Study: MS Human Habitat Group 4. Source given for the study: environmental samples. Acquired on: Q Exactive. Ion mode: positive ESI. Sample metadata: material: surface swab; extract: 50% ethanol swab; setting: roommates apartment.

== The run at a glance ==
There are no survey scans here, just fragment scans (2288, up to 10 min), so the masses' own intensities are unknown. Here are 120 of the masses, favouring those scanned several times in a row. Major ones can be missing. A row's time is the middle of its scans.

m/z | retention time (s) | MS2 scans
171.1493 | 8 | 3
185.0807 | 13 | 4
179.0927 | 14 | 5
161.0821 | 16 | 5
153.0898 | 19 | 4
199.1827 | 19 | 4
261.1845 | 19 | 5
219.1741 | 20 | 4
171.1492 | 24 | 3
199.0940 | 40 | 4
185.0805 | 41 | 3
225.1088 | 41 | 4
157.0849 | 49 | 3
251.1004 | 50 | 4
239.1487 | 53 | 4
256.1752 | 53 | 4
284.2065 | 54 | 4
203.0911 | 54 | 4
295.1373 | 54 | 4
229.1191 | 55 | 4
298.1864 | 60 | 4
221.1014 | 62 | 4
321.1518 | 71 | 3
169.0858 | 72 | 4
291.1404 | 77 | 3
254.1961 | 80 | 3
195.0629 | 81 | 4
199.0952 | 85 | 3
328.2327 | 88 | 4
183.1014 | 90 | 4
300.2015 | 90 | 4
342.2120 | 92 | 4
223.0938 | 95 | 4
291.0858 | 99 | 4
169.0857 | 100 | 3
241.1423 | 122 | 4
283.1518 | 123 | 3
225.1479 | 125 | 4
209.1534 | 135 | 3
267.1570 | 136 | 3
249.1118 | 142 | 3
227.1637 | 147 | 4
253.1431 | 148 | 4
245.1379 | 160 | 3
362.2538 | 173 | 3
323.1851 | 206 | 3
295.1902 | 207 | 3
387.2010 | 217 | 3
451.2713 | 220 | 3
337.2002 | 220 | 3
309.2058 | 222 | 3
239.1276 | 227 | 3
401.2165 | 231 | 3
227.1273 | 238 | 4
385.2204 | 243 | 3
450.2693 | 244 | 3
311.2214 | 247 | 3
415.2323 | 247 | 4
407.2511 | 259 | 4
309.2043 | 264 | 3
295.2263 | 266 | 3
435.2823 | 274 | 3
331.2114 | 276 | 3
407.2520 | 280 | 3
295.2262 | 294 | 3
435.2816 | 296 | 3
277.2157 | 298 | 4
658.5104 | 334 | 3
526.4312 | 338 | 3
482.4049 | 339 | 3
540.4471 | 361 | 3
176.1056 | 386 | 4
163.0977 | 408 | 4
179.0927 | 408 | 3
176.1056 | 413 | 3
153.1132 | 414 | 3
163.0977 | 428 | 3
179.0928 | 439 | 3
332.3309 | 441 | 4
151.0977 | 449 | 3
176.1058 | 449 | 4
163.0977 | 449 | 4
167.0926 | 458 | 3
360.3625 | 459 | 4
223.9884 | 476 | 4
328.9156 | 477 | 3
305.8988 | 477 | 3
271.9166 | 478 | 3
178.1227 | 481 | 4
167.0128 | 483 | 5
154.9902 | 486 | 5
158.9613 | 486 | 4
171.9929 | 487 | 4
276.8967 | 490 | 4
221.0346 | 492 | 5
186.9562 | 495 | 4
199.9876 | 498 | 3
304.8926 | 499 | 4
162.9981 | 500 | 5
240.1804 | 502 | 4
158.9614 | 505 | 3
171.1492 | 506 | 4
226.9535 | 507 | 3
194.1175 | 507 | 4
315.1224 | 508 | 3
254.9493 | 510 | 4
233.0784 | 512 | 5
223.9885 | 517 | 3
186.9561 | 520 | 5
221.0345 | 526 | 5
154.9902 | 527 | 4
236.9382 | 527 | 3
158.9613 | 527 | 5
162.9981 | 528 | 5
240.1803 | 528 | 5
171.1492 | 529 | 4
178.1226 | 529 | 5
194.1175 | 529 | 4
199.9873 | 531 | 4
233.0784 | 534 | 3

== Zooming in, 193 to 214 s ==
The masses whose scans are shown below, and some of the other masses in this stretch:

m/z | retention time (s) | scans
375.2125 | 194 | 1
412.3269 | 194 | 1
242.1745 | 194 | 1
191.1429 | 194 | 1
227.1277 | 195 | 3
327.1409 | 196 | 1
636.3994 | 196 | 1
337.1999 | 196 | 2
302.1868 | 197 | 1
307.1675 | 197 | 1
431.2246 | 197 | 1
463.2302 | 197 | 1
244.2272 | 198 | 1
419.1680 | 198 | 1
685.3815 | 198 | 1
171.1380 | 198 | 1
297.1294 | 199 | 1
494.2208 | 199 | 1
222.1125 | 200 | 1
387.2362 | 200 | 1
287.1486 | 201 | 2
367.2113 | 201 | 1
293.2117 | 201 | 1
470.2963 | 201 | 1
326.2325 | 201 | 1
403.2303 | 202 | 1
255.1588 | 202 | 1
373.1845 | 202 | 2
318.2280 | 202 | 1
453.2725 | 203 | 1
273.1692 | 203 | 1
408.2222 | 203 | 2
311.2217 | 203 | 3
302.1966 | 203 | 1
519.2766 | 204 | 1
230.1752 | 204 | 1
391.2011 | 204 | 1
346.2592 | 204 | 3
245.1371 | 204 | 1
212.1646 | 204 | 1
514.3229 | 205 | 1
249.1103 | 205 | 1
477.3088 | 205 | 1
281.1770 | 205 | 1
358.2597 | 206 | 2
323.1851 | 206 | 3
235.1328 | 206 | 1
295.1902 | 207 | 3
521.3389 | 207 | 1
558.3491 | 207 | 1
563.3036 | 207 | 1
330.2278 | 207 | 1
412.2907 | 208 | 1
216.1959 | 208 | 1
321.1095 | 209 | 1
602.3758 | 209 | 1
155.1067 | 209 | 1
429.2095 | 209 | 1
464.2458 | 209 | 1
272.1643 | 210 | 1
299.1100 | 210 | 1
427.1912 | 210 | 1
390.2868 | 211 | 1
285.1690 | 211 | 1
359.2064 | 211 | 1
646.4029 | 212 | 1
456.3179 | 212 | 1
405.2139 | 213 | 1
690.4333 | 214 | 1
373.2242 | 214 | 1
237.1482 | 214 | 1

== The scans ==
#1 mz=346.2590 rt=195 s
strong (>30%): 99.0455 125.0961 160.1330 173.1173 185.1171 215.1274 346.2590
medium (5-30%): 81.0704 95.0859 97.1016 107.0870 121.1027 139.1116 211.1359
Tentative formulas, best first: C18H36NO5+, score 0.54. If C18H36NO5+: fragments: 215.1274 C11H19O4+, 185.1171 C10H17O3+, 160.1330 C8H18NO2+.

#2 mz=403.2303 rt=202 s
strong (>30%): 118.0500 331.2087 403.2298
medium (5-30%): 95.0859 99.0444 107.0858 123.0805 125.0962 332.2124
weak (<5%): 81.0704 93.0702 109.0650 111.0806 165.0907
Peaks explained: 331.2087 C21H31OS+, 107.0858 C8H11+, 99.0444 C5H7O2+, 95.0859 C7H11+. Ion formula probably C24H35O3S+.
Chance of each structure for C24H34O3S [M+H]+:
  Spiroxasone, CC(=O)SC1CC2=CC(=O)CCC2(C)C2CCC3(C)C(CCC34CCCO4)C12 (49%)
  other (51%)

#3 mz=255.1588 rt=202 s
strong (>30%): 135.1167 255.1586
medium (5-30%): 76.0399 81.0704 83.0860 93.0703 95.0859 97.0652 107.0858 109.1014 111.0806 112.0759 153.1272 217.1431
Assigned product ions: 217.1431 C11H21O4+, 153.1272 C10H17O+, 135.1167 C10H15+, 107.0858 C8H11+, 97.0652 C6H9O+, 93.0703 C7H9+. The ion is C14H23O4+.

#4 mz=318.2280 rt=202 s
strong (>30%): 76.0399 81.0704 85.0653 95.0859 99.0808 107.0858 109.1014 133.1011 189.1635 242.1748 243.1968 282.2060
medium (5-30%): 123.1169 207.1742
Assigned product ions: 243.1968 C14H27O3+, 242.1748 C13H24NO3+, 189.1635 C14H21+, 109.1014 C8H13+, 95.0859 C7H11+, 76.0399 C2H6NO2+. Ion C16H32NO5+, likely [M+H]+ of C16H31NO5; structure open.

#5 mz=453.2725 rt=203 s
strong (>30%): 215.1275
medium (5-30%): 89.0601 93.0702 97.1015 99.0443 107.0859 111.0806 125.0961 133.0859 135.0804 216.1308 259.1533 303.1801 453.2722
Low-mass fragments fit 111.0806 C7H11O+, 107.0859 C8H11+, 99.0443 C5H7O2+, 97.1015 C7H13+, 89.0601 C4H9O2+. Possible markers: 89.0601 (polyethylene glycol unit).

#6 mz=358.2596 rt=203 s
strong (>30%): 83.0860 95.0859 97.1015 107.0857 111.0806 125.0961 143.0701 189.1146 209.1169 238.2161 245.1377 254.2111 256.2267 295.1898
Ion formula probably C19H36NO5+. This scan alone may not settle the call.

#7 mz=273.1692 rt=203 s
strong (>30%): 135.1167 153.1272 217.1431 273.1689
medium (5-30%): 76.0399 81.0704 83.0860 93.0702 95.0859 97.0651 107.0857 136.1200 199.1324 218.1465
Peaks explained: 217.1431 C11H21O4+, 135.1167 C10H15+. Ion C14H25O5+, likely [M+H]+ of C14H24O5; structure open.

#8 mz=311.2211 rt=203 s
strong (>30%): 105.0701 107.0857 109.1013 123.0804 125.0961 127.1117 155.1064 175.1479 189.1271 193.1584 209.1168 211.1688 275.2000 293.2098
Assigned ions: 193.1584 C13H21O+, 107.0857 C8H11+. The ion is C18H31O4+.

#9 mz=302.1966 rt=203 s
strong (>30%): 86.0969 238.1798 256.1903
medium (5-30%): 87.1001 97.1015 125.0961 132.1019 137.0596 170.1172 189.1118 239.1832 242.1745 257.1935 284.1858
Assigned ions: 256.1903 C14H26NO3+, 238.1798 C14H24NO2+, 132.1019 C6H14NO2+, 86.0969 C5H12N+. Ion C15H28NO5+, likely [M+H]+ of C15H27NO5; structure open. Class: Carboxylic acids and derivatives.
Chance of each structure for C15H27NO5 [M+H]+:
  9-[[(1S)-1-carboxy-3-methylbutyl]amino]-9-oxononanoic acid, CC(C)CC(NC(=O)CCCCCCCC(=O)O)C(=O)O (in silico) (12%)
  CCC(C)C(NC(=O)CCCCCCCC(=O)O)C(=O)O (in silico) (3%)
  other (85%)

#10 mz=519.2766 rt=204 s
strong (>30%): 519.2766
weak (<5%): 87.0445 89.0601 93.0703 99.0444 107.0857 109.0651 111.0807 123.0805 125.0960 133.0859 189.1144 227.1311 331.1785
Ion formula probably C23H44NaO11+. Another ion of the same compound would help confirm this.

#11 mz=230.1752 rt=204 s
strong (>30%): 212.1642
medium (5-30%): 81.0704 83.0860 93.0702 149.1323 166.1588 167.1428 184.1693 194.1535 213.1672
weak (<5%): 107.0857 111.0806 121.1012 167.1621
Fragments: 212.1642 C12H22NO2+, 166.1588 C11H20N+, 149.1323 C11H17+. Ion C12H24NO3+, likely [M+H]+ of C12H23NO3; structure open. Class: Fatty Acyls.
Chance of each structure for C12H23NO3 [M+H]+:
  12-amino-12-oxododecanoic acid, NC(=O)CCCCCCCCCCC(=O)O (in silico) (21%)
  other (79%)

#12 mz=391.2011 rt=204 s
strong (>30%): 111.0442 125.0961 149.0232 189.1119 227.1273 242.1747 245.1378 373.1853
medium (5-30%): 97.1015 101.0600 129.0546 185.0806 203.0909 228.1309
Low-mass fragments fit 129.0546 C6H9O3+, 111.0442 C6H7O2+, 101.0600 C5H9O2+, 97.1015 C7H13+.

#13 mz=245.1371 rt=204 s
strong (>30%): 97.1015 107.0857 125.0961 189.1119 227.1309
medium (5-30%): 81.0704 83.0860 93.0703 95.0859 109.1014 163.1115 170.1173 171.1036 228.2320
Low-mass fragments fit 107.0857 C8H11+, 97.1015 C7H13+, 95.0859 C7H11+, 83.0860 C6H11+, 81.0704 C6H9+.

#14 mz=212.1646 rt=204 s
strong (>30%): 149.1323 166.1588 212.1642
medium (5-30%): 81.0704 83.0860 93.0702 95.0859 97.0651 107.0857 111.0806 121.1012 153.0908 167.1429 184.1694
Appears at about the same time as scan 11, and the two masses fit one molecule, C12H23NO3, as [M+H]+ there and [M+H-H2O]+ here. That would make the ion C12H22NO2+.

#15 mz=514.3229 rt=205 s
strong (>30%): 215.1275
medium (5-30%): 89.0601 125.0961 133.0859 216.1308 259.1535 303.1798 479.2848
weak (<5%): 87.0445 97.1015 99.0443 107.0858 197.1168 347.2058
Fragments: 479.2848 C23H43O10+, 259.1535 C13H23O5+, 215.1275 C11H19O4+, 89.0601 C4H9O2+. Ion C23H48NO11+, likely [M+NH4]+ of C23H44O11; structure open.

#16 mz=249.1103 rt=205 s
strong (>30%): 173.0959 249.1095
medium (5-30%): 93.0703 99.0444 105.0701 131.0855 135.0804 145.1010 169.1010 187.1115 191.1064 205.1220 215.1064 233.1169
Precursor loses CO2 to 205.1220. Ion C12H18NaO4+, likely [M+Na]+ of C12H18O4; structure open. Another ion of the same compound would help confirm this.

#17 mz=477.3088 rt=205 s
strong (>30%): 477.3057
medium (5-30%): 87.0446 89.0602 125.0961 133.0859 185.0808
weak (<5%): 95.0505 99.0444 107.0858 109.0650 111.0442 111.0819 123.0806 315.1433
Low-mass fragments fit 109.0650 C7H9O+, 107.0858 C8H11+, 99.0444 C5H7O2+, 89.0602 C4H9O2+, 87.0446 C4H7O2+. Possible markers: 89.0602 (polyethylene glycol unit).

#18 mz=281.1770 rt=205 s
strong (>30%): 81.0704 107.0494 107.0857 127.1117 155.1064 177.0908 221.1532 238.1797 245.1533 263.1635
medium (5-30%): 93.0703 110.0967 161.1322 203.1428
Low-mass fragments fit 161.1322 C12H17+, 110.0967 C7H12N+, 107.0857 C8H11+, 93.0703 C7H9+, 81.0704 C6H9+.

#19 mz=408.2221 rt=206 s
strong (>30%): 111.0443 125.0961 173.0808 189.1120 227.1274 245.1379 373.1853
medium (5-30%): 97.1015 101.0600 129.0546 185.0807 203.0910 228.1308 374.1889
Precursor loses H2O + NH3 to 373.1853. Ion formula probably C18H34NO9+.

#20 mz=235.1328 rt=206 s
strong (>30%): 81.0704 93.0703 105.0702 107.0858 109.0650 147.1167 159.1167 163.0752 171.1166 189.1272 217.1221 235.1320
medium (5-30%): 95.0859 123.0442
Precursor loses H2O to 217.1221, CH2O2 to 189.1272, CH2O2 + H2O to 171.1166. Assigned product ions: 171.1166 C13H15+, 163.0752 C10H11O2+. Ion C14H19O3+, likely [M+H]+ of C14H18O3; structure open.

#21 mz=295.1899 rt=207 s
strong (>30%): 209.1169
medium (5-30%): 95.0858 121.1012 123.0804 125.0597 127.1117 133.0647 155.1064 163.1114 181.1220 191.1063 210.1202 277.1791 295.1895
Assigned ions: 209.1169 C12H17O3+, 127.1117 C8H15O+, 125.0597 C7H9O2+. The ion is C17H27O4+.

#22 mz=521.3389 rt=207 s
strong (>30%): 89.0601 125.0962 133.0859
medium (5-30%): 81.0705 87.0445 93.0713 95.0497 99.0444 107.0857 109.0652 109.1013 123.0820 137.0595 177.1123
Low-mass fragments fit 107.0857 C8H11+, 99.0444 C5H7O2+, 89.0601 C4H9O2+, 87.0445 C4H7O2+, 81.0705 C6H9+. Possible markers: 89.0601 (polyethylene glycol unit).

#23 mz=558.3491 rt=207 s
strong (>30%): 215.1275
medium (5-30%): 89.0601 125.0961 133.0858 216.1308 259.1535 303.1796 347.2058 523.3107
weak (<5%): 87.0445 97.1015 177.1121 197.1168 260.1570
Assigned ions: 523.3107 C25H47O11+, 303.1796 C15H27O6+, 259.1535 C13H23O5+, 215.1275 C11H19O4+, 97.1015 C7H13+, 89.0601 C4H9O2+. Ion C25H52NO12+, likely [M+NH4]+ of C25H48O12; structure open.
Chance of each structure for C25H48O12 [M+NH4]+:
  O=C(O)CCCCCCCC(=O)OCCOCCOCCOCCOCCOCCOCCOCCO (in silico) (13%)
  O=C(CCCCCCCC(=O)OCCOCCOCCOCCO)OCCOCCOCCOCCO (in silico) (9%)
  other (78%)

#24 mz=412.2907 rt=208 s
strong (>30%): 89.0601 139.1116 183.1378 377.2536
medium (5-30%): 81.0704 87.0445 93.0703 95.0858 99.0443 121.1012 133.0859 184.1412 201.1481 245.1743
Precursor loses H2O + NH3 to 377.2536. Fragments: 183.1378 C11H19O2+, 139.1116 C9H15O+. Ion C19H42NO8+, likely [M+NH4]+ of C19H38O8; structure open.

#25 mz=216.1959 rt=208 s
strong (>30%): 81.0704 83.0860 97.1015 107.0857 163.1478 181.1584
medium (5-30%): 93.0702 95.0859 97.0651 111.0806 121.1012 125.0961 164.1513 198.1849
Assigned ions: 181.1584 C12H21O+, 163.1478 C12H19+, 107.0857 C8H11+, 97.1015 C7H13+, 83.0860 C6H11+, 81.0704 C6H9+. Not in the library, but it fragments like 3-hydroxylauric acid (CCCCCCCCCC(O)CC(=O)O) offset by -0.9840 = +HN -O. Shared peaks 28, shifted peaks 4. So [M+H]+ of C12H25NO2. Reads as O replaced by NH (such as acid to amide).

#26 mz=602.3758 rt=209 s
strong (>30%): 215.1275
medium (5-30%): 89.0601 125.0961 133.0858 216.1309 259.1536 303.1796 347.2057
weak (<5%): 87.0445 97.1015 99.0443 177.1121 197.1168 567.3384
Assigned ions: 259.1536 C13H23O5+, 215.1275 C11H19O4+, 89.0601 C4H9O2+. Ion C27H56NO13+, likely [M+NH4]+ of C27H52O13; structure open.
Chance of each structure for C27H52O13 [M+NH4]+:
  O=C(O)CCCCCCCC(=O)OCCOCCOCCOCCOCCOCCOCCOCCOCCO (in silico) (15%)
  O=C(CCCCCCCC(=O)OCCOCCOCCOCCOCCO)OCCOCCOCCOCCO (in silico) (7%)
  other (78%)

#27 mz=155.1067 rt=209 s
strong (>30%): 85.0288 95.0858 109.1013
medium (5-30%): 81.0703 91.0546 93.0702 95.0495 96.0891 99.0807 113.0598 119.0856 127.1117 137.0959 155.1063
Fragments: 109.1013 C8H13+, 95.0858 C7H11+, 85.0288 C4H5O2+. The ion is C9H15O2+.

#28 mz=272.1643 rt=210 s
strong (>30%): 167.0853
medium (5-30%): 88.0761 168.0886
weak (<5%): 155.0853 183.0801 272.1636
Assigned ions: 167.0853 C13H11+, 155.0853 C12H11+, 88.0761 C4H10NO+. Diphenhydramine-N-oxide, C17H21NO2, [M+H]+, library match (level 2). SMILES C[N+](C)([O-])CCOC(c1ccccc1)c1ccccc1

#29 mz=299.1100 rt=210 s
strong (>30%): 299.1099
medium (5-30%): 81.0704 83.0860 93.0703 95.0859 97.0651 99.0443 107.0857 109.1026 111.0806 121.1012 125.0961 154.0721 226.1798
[M+Na]+ of C12H20O7; probably Triethyl citrate, CCOC(=O)CC(O)(CC(=O)OCC)C(=O)OCC or a near isomer. This scan alone may not settle the call.
Chance of each structure for C12H20O7 [M+Na]+:
  Triethyl citrate, CCOC(=O)CC(O)(CC(=O)OCC)C(=O)OCC (37%)
  CCOC(=O)C(O)C1CCC(C(O)C(=O)OCC)O1 (3%)
  other (60%)

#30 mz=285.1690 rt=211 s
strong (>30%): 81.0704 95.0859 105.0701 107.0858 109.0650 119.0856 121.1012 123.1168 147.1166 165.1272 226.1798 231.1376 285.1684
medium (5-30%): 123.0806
Assigned ions: 165.1272 C11H17O+, 147.1166 C11H15+, 81.0704 C6H9+. Ion C15H25O5+, likely [M+H]+ of C15H24O5; structure open.

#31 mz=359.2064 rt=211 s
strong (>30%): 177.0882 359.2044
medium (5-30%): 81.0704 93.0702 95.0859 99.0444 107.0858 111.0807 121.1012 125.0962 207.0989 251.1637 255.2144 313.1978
Low-mass fragments fit 111.0807 C7H11O+, 107.0858 C8H11+, 95.0859 C7H11+, 93.0702 C7H9+, 81.0704 C6H9+.

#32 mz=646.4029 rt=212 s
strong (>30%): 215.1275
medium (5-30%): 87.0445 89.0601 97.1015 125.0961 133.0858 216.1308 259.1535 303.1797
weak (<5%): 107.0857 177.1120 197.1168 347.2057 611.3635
Fragments: 303.1797 C15H27O6+, 259.1535 C13H23O5+, 215.1275 C11H19O4+, 89.0601 C4H9O2+. Ion C29H60NO14+, likely [M+NH4]+ of C29H56O14; structure open.
Chance of each structure for C29H56O14 [M+NH4]+:
  O=C(O)CCCCCCCC(=O)OCCOCCOCCOCCOCCOCCOCCOCCOCCOCCO (in silico) (16%)
  other (84%)

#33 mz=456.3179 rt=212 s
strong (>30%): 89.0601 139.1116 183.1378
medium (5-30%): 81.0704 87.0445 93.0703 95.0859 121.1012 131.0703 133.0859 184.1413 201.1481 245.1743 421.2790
Assigned product ions: 183.1378 C11H19O2+, 89.0601 C4H9O2+. Ion C21H46NO9+, likely [M+NH4]+ of C21H42O9; structure open.

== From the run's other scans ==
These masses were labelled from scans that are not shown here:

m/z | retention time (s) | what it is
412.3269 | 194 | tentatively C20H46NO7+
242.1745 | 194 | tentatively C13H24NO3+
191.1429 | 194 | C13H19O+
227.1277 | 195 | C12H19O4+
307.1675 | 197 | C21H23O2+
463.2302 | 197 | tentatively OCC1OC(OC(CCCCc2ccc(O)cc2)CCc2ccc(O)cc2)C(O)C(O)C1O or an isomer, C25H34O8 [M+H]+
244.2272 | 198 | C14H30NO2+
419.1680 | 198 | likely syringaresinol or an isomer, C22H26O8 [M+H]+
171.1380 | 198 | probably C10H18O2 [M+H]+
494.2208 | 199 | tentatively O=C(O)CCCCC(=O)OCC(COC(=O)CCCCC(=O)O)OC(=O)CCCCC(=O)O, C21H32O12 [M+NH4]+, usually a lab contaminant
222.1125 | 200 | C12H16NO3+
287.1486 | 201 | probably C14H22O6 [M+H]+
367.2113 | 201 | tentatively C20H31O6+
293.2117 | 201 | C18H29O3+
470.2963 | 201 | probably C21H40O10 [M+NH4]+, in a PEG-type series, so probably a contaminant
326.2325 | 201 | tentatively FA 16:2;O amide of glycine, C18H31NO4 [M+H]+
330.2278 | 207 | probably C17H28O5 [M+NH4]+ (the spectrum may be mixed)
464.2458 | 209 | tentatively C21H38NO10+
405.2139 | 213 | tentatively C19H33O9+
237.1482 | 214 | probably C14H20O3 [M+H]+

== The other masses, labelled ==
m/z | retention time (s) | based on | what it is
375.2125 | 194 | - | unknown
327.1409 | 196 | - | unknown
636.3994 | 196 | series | likely a PEG-type polymer or detergent, in a series with steps of C2H4O
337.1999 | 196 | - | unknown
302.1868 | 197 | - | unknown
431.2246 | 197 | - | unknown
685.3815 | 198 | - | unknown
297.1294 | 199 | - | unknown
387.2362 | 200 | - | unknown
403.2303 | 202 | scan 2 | tentatively C24H35O3S+
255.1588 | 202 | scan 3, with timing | probably [M+H-H2O]+ of the molecule that gives 273.1692 (C14H24O5)
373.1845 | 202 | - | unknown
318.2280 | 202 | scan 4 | probably C16H31NO5 [M+H]+
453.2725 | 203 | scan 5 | unknown
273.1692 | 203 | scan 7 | probably C14H24O5 [M+H]+
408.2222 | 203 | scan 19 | tentatively C18H34NO9+
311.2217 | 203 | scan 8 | C18H31O4+
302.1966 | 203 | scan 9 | probably C15H27NO5 [M+H]+
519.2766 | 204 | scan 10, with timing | probably [M+Na]+ of the molecule that gives 514.3229 (C23H44O11), in a PEG-type series, so probably a contaminant
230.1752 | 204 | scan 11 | probably C12H23NO3 [M+H]+
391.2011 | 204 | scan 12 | unknown
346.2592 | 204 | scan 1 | unknown
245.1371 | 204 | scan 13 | unknown
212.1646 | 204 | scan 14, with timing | probably [M+H-H2O]+ of the molecule that gives 230.1752 (C12H23NO3)
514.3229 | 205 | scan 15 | probably C23H44O11 [M+NH4]+, in a PEG-type series, so probably a contaminant
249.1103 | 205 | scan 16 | probably C12H18O4 [M+Na]+
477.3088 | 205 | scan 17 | unknown
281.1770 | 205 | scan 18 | unknown
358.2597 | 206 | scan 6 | tentatively C19H36NO5+
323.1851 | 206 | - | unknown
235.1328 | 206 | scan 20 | probably C14H18O3 [M+H]+
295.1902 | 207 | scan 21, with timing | probably [M+H-H2O]+ of the molecule that gives 330.2278 (C17H28O5)
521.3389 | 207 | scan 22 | unknown
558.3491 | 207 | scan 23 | probably C25H48O12 [M+NH4]+, in a PEG-type series, so probably a contaminant
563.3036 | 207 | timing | probably [M+Na]+ of the molecule that gives 558.3491 (C25H48O12), in a PEG-type series, so probably a contaminant
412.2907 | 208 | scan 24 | probably C19H38O8 [M+NH4]+, in a PEG-type series, so probably a contaminant
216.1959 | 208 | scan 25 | probably C12H25NO2 [M+H]+
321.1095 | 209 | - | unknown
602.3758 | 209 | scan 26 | probably C27H52O13 [M+NH4]+, in a PEG-type series, so probably a contaminant
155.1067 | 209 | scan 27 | C9H15O2+
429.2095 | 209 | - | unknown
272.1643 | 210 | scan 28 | putatively Diphenhydramine-N-oxide, C17H21NO2 [M+H]+
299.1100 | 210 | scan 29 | likely Triethyl citrate or an isomer, C12H20O7 [M+Na]+, usually a lab contaminant
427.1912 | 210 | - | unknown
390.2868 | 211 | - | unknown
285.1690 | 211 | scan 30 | probably C15H24O5 [M+H]+
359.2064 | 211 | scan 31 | unknown
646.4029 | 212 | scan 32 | probably C29H56O14 [M+NH4]+, in a PEG-type series, so probably a contaminant
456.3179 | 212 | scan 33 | probably C21H42O9 [M+NH4]+, in a PEG-type series, so probably a contaminant
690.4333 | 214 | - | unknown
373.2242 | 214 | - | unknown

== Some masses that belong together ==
- At 203 s, 2 masses probably come from one molecule, C14H24O5: 273.1692 [M+H]+ and 255.1588 [M+H-H2O]+.
- At 204 s, 2 masses probably come from one molecule, C12H23NO3: 230.1752 [M+H]+ and 212.1646 [M+H-H2O]+.
- At 205 s, 2 masses probably come from one molecule, C23H44O11, in a PEG-type series, so probably a contaminant: 514.3229 [M+NH4]+ and 519.2766 [M+Na]+.
- At 207 s, 2 masses probably come from one molecule, C25H48O12, in a PEG-type series, so probably a contaminant: 558.3491 [M+NH4]+ and 563.3036 [M+Na]+.
- At 207 s, 2 masses probably come from one molecule, C17H28O5: 330.2278 [M+NH4]+ and 295.1902 [M+H-H2O]+.